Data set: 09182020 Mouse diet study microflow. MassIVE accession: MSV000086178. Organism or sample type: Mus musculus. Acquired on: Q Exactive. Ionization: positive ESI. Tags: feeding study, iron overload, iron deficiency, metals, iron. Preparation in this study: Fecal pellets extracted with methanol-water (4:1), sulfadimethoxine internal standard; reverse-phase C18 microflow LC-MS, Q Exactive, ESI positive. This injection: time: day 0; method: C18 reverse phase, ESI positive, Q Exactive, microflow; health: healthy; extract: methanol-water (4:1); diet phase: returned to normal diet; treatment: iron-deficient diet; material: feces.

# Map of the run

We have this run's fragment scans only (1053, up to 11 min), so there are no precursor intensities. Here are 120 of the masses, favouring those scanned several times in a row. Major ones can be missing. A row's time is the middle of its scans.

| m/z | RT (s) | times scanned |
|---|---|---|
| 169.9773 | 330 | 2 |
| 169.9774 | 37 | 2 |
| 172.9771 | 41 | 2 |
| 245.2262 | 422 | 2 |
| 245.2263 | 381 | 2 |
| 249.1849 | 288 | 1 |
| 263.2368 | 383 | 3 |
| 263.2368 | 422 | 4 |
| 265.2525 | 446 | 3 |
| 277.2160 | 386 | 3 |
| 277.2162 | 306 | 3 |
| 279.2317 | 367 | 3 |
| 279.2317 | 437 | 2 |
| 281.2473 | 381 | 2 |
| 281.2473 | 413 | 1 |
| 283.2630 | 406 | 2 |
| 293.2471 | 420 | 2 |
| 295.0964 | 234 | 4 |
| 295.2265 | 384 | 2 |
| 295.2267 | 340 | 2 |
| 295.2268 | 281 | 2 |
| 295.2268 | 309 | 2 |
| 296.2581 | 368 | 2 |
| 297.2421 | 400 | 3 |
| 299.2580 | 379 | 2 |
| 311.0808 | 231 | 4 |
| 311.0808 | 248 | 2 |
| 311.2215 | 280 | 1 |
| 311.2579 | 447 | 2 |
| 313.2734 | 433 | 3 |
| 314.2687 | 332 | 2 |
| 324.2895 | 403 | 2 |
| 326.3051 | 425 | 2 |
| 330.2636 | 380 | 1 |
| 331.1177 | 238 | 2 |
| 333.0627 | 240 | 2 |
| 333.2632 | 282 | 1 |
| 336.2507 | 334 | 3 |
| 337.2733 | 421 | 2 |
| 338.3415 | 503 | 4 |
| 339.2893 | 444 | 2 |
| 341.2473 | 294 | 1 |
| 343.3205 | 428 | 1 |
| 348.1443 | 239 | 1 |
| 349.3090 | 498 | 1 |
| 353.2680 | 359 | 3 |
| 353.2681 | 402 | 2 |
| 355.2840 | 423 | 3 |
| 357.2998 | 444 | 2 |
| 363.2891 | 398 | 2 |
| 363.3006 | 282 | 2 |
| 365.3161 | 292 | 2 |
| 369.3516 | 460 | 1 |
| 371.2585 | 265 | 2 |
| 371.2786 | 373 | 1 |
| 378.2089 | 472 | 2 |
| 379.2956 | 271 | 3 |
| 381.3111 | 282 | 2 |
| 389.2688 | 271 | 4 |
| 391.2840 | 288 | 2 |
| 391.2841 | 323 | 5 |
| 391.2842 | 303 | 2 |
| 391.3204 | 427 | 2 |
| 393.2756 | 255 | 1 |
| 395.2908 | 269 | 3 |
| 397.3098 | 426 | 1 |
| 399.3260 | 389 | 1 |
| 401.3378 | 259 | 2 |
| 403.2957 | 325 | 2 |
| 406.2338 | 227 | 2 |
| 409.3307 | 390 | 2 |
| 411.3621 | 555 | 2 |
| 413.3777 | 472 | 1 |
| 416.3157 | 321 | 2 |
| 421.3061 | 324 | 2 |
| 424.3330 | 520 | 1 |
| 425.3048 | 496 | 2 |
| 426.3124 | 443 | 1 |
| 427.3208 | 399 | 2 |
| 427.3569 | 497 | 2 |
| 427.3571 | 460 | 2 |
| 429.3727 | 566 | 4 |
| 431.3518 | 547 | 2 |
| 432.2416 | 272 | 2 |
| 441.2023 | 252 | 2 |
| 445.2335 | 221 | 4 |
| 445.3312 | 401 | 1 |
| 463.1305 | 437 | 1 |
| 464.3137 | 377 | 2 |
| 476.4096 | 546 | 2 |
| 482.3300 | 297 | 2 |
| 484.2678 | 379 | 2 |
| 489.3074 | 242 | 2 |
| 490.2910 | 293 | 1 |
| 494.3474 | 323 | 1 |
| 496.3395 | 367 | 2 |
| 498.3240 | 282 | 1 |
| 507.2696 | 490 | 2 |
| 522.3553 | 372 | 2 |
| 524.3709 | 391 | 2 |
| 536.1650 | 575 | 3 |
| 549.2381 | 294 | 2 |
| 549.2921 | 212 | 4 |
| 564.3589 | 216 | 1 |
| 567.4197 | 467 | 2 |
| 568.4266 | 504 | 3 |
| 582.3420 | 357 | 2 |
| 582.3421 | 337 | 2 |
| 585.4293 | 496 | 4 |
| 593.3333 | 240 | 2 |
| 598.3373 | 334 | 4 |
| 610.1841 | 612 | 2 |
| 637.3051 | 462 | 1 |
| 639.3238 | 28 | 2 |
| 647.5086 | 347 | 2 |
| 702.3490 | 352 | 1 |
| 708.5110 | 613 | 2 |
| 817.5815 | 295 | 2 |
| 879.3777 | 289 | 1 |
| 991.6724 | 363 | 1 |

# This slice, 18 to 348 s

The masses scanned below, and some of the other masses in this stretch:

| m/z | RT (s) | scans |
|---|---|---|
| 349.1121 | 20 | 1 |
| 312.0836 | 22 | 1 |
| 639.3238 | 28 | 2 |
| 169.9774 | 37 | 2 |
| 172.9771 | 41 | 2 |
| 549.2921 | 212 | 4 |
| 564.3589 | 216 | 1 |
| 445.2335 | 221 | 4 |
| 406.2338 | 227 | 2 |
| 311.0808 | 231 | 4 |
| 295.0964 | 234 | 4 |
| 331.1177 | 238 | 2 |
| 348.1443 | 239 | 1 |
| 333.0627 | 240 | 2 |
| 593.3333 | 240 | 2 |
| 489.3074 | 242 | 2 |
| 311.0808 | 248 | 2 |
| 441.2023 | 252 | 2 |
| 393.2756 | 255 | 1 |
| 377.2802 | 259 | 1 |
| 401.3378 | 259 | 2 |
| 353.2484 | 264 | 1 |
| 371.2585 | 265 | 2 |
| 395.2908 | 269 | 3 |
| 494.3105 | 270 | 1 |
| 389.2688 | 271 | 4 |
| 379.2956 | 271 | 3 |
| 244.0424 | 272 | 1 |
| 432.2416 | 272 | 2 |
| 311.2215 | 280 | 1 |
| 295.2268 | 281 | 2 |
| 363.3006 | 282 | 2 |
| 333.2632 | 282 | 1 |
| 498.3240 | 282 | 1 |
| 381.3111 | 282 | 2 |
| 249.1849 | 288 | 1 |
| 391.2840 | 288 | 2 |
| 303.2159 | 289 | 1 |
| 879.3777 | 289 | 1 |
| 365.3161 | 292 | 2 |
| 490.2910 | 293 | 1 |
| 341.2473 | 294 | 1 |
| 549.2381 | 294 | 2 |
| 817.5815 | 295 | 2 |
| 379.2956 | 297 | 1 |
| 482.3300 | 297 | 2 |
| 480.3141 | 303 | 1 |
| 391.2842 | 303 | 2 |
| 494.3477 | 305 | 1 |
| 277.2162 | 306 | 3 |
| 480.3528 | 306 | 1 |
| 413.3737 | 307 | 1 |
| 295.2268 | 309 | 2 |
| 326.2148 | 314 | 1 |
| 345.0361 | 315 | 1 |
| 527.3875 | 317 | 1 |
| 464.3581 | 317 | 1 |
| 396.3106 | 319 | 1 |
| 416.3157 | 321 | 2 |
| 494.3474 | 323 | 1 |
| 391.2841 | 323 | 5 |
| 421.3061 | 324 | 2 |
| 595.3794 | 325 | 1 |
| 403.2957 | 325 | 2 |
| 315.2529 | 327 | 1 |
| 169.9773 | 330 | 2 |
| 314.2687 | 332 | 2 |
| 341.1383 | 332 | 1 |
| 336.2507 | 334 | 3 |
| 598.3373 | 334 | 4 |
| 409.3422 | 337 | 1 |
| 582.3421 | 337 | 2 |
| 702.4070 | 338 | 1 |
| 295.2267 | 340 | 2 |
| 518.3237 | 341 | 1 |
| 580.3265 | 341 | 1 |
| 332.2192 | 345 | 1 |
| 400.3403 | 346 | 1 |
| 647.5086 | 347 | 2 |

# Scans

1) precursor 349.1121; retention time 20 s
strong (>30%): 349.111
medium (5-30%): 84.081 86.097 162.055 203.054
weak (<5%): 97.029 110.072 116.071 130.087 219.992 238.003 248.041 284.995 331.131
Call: Fragments with one fitting formula: 130.087 C6H12NO2+, 116.071 C5H10NO2+, 110.072 C5H8N3+, 86.097 C5H12N+, 84.081 C5H10N+. Often a marker: 110.072 (histidine immonium), 86.097 (leucine or isoleucine immonium), 84.081 (lysine or pipecolate immonium); isomers are possible.

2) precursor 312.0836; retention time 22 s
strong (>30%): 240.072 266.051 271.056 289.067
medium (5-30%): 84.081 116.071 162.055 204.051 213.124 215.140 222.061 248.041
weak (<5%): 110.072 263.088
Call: Fragments with one fitting formula: 116.071 C5H10NO2+, 84.081 C5H10N+.

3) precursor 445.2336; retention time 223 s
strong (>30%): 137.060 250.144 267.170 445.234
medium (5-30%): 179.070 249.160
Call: Tentatively JBIR-94, COc1cc(CCC(=O)NCCCCNC(=O)CCc2ccc(O)c(OC)c2)ccc1O (C24H32N2O6, [M+H]+). Class: Phenols.
Possible structures for C24H32N2O6 [M+H]+ (probability): JBIR-94, COc1cc(CCC(=O)NCCCCNC(=O)CCc2ccc(O)c(OC)c2)ccc1O (0.67) | other (0.33)

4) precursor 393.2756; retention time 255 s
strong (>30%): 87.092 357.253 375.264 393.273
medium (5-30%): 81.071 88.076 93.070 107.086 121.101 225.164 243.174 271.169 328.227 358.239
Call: Tentative formulas, best first: C22H37N2O4+ 0.80. The first would be C22H36N2O4 as [M+H]+. If C22H37N2O4+: peaks explained: 375.264 C22H35N2O3+, 357.253 C22H33N2O2+, 87.092 C4H11N2+.

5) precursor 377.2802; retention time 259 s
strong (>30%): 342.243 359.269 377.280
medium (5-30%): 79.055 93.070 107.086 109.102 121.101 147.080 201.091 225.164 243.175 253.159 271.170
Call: Mass differences fit H2O + NH3 to 342.243. Likely formula C22H36N2O3 ([M+H]+, ion C22H37N2O3+).

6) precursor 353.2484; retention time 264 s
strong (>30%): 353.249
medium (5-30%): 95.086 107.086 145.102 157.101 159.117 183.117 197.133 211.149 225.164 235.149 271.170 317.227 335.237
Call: Ion formula probably C24H33O2+. May be an in-source fragment.

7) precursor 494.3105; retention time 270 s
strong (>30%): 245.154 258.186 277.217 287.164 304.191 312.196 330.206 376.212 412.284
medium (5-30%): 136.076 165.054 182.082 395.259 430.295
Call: Mass differences fit CH2O2 + H2O to 430.295. Likely formula C27H43NO7 ([M+H]+, ion C27H44NO7+).

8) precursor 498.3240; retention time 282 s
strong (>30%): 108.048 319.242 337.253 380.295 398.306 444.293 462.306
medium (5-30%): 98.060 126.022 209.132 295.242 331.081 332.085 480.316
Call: Mass differences fit H2O to 480.316, 3 H2O to 444.293. Fragments: 444.293 C27H42NO2S+, 380.295 C26H38NO+, 108.048 C3H10NOS+. Tentatively CC(CCC(=O)NCCS(C)=O)C1CCC2C3C(O)CC4CC(O)CCC4(C)C3CC(O)C12C (C27H47NO5S, [M+H]+). Class: Steroids and steroid derivatives.
Possible structures for C27H47NO5S [M+H]+ (probability): CC(CCC(=O)NCCS(C)=O)C1CCC2C3C(O)CC4CC(O)CCC4(C)C3CC(O)C12C (0.56) | other (0.44)

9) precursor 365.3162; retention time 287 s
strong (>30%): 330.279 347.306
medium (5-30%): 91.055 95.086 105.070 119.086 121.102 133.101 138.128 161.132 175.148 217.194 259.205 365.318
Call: Mass differences fit H2O to 347.306, H2O + NH3 to 330.279. Tentatively the lipid FA 18:3;O amide of putrescine (C22H40N2O2, [M+H]+).

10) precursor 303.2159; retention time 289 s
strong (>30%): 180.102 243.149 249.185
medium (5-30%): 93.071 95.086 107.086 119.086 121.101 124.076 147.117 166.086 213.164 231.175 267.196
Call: Mass differences fit 3 H2O to 249.185. Ion formula probably C16H31O5+.

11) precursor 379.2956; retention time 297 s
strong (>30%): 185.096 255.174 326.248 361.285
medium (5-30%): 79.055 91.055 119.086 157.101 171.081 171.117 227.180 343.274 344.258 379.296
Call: Mass differences fit H2O to 361.285, H2O + NH3 to 344.258. Likely formula C22H38N2O3 ([M+H]+, ion C22H39N2O3+).

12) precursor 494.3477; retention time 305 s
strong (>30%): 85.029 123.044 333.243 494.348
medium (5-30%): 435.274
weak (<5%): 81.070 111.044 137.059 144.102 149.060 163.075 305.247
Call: Fragments are those of a acylcarnitine. Mass fits CAR 21:4;O2, C28H47NO6, as [M+H]+.

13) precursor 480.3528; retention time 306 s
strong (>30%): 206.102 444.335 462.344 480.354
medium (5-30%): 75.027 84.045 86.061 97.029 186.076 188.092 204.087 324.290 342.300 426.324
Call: Assigned ions: 462.344 C24H48NO7+, 342.300 C20H40NO3+, 206.102 C8H16NO5+, 186.076 C8H12NO4+, 97.029 C5H5O2+, 86.061 C4H8NO+. Likely formula C24H49NO8 ([M+H]+, ion C24H50NO8+).

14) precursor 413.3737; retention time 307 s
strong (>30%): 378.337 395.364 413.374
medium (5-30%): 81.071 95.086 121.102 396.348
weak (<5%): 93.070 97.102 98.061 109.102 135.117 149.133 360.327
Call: Likely formula C24H48N2O3 ([M+H]+, ion C24H49N2O3+).

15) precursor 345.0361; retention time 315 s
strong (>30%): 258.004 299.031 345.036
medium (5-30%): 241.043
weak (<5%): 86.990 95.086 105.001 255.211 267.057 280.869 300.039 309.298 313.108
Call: Likely formula C16H12N2O3S2 ([M+H]+, ion C16H13N2O3S2+).
Possible structures for C16H12N2O3S2 [M+H]+ (probability): O=C(O)C1CSC(C2=NC3=CC(C=c4cc(O)ccc4=C3)S2)=N1 (0.12) | COc1ccc2c(ccc3nc(C4=NC(C(=O)O)CS4)sc32)c1 (in silico) (0.10) | O=C(O)C1CSC(c2cc(O)c3c(c2)Sc2ccccc2N3)=N1 (in silico) (0.03) | other (0.75)

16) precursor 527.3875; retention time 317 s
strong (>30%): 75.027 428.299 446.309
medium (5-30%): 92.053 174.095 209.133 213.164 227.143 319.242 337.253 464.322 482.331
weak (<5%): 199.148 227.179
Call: Mass differences fit C2H7N to 482.331. Assigned ions: 428.299 C27H42NOS+, 75.027 C3H7S+. Likely formula C29H51NO4S ([M+NH4]+, ion C29H55N2O4S+). Class: Steroids and steroid derivatives.

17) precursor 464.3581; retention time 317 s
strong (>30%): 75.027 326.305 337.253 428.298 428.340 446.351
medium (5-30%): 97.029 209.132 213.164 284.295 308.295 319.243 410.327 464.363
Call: Mass differences fit 3 H2O to 410.327, C6H12O6 to 284.295. The ion is C24H50NO7+. This scan alone may not settle the call.

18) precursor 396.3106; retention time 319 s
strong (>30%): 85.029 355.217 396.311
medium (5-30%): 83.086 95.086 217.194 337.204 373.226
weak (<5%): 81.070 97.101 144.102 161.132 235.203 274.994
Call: The ion is C23H42NO4+. Class: Fatty Acyls.

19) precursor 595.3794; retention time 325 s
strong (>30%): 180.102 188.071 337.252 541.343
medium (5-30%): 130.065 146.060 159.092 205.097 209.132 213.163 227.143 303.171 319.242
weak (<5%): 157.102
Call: Fragments with one fitting formula: 159.092 C10H11N2+, 130.065 C9H8N+.

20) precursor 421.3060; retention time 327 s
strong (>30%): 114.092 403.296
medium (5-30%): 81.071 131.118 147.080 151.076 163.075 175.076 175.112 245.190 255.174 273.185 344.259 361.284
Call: Fragments: 403.296 C24H39N2O3+, 344.259 C22H34NO2+, 273.185 C18H25O2+, 175.076 C11H11O2+, 131.118 C6H15N2O+, 114.092 C6H12NO+. Likely formula C24H40N2O4 ([M+H]+, ion C24H41N2O4+).

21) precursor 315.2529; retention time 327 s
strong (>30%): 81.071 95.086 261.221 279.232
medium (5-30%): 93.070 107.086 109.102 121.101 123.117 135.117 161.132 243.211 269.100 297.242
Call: Likely formula C18H34O4 ([M+H]+, ion C18H35O4+).
Possible structures for C18H34O4 [M+H]+ (probability): 18-hydroxy-(9,10)-epoxy-octadecanoate, O=C(O)CCCCCCCC1OC1CCCCCCCCO (0.10) | other (0.90)

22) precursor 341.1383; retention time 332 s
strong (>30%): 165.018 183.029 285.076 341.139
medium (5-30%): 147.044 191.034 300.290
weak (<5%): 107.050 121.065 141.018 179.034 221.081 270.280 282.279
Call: Assigned product ions: 183.029 C8H7O5+, 165.018 C8H5O4+. C20H20O5, [M+H]+: 8-Prenylnaringenin or an isomer (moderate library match). CC(C)=CCc1c(O)cc(O)c2c1OC(c1ccc(O)cc1)CC2=O. Class: Phenylpropanoids and polyketides > Flavonoids.

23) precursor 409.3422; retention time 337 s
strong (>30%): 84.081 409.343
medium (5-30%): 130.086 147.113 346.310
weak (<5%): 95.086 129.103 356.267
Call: Likely formula C24H44N2O3 ([M+H]+, ion C24H45N2O3+). Class: Carboxylic acids and derivatives.

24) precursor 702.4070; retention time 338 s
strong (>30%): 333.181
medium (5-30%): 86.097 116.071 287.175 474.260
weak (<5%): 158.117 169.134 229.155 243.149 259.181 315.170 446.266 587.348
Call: Likely formula C36H55N5O9 ([M+H]+, ion C36H56N5O9+). Class: Carboxylic acids and derivatives.

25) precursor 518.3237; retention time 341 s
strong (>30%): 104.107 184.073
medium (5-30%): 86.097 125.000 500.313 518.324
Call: Fragments are those of a lysophosphatidylcholine. Mass fits LPC 18:3, C26H48NO7P, as [M+H]+.

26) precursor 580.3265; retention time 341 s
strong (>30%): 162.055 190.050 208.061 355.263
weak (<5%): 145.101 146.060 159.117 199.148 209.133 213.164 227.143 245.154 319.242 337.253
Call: Tentative formulas, best first: C34H46NO7+ 0.80.

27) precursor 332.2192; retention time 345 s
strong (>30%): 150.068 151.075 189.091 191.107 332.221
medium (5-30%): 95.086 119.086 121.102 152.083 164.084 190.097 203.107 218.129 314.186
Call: The ion is C18H31NNaO3+. Another ion of the same compound would help confirm this.

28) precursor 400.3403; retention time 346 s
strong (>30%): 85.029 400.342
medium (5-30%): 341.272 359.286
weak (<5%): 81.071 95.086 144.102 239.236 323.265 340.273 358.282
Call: Fragments with one fitting formula: 85.029 C4H5O2+. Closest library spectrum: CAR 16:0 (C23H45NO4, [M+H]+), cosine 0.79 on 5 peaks; too weak to name it.

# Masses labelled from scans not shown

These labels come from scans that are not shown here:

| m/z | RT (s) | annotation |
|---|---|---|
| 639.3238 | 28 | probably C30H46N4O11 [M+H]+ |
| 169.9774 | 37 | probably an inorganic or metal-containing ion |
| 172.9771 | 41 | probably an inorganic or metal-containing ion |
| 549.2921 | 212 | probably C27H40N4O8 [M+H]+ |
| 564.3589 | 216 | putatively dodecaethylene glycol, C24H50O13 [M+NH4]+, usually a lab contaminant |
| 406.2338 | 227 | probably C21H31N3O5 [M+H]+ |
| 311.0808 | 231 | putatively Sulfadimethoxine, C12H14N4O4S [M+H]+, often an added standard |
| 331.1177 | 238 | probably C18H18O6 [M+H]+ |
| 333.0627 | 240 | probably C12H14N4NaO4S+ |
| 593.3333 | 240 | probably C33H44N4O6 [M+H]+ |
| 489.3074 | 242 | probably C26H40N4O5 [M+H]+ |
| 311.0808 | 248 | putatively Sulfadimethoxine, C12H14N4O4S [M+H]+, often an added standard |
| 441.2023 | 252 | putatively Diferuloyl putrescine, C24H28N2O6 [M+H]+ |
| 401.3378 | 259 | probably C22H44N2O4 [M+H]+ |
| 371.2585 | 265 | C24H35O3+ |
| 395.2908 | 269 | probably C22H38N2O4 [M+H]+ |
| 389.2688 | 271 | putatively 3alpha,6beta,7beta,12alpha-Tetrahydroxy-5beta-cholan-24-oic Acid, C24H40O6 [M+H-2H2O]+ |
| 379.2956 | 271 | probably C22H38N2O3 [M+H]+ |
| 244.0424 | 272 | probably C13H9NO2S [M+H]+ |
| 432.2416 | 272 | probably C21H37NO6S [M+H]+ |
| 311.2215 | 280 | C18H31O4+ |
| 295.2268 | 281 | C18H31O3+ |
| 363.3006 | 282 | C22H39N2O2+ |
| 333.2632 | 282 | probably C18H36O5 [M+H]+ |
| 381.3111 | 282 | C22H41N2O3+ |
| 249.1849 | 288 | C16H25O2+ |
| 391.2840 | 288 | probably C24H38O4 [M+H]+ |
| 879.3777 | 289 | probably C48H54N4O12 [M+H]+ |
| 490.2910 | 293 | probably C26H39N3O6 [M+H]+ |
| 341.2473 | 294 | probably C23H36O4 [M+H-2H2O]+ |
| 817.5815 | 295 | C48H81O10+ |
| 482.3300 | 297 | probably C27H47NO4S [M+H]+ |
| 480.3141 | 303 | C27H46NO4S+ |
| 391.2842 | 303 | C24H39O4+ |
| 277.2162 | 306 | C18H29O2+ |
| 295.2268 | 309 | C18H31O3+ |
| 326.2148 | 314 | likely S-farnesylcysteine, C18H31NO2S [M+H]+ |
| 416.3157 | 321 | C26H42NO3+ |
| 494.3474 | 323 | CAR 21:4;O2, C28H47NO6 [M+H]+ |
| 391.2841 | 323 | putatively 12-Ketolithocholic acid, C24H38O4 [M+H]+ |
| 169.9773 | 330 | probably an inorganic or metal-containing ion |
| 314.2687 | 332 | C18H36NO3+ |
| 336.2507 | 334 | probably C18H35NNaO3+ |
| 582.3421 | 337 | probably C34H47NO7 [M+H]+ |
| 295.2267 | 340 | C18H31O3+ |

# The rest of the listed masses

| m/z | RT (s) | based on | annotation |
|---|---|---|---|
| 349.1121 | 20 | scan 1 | not assigned |
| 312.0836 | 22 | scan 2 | not assigned |
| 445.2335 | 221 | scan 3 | tentatively JBIR-94, C24H32N2O6 [M+H]+ |
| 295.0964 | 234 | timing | probably [M+H-2H2O]+ of the molecule that gives 331.1177 (C18H18O6) |
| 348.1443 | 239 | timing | probably [M+NH4]+ of the molecule that gives 331.1177 (C18H18O6) |
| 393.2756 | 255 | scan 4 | not assigned |
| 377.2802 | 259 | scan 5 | probably C22H36N2O3 [M+H]+ |
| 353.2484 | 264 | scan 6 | tentatively C24H33O2+ |
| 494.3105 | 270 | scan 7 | probably C27H43NO7 [M+H]+ |
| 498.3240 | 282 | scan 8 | tentatively CC(CCC(=O)NCCS(C)=O)C1CCC2C3C(O)CC4CC(O)CCC4(C)C3CC(O)C12C, C27H47NO5S [M+H]+ |
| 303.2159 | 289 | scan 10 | tentatively C16H31O5+ |
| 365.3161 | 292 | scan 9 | tentatively FA 18:3;O amide of putrescine, C22H40N2O2 [M+H]+ |
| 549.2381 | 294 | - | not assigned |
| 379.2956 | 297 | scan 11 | probably C22H38N2O3 [M+H]+ |
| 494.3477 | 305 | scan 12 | CAR 21:4;O2, C28H47NO6 [M+H]+ |
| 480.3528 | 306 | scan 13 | probably C24H49NO8 [M+H]+ |
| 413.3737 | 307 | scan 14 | probably C24H48N2O3 [M+H]+ |
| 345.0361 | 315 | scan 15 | probably C16H12N2O3S2 [M+H]+ |
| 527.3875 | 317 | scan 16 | probably C29H51NO4S [M+NH4]+ |
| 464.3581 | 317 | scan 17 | probably C24H50NO7+ |
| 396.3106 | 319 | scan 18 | C23H42NO4+ |
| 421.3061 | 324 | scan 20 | probably C24H40N2O4 [M+H]+ |
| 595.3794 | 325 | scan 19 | not assigned |
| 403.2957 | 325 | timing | probably [M+H-H2O]+ of the molecule that gives 421.3061 (C24H40N2O4) |
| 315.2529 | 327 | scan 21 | probably C18H34O4 [M+H]+ |
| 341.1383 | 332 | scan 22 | tentatively 8-Prenylnaringenin or an isomer, C20H20O5 [M+H]+ |
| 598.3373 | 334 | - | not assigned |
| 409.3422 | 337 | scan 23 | probably C24H44N2O3 [M+H]+ |
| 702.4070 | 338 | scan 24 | probably C36H55N5O9 [M+H]+ |
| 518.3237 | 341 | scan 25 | LPC 18:3, C26H48NO7P [M+H]+ |
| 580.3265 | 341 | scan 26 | not assigned |
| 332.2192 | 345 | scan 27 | probably C18H31NNaO3+ |
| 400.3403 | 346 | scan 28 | not assigned |
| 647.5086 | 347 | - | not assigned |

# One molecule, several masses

- At 238 s, 3 masses probably come from one molecule, C18H18O6: 331.1177 [M+H]+, 348.1443 [M+NH4]+ and 295.0964 [M+H-2H2O]+.
- At 324 s, 2 masses probably come from one molecule, C24H40N2O4: 421.3061 [M+H]+ and 403.2957 [M+H-H2O]+.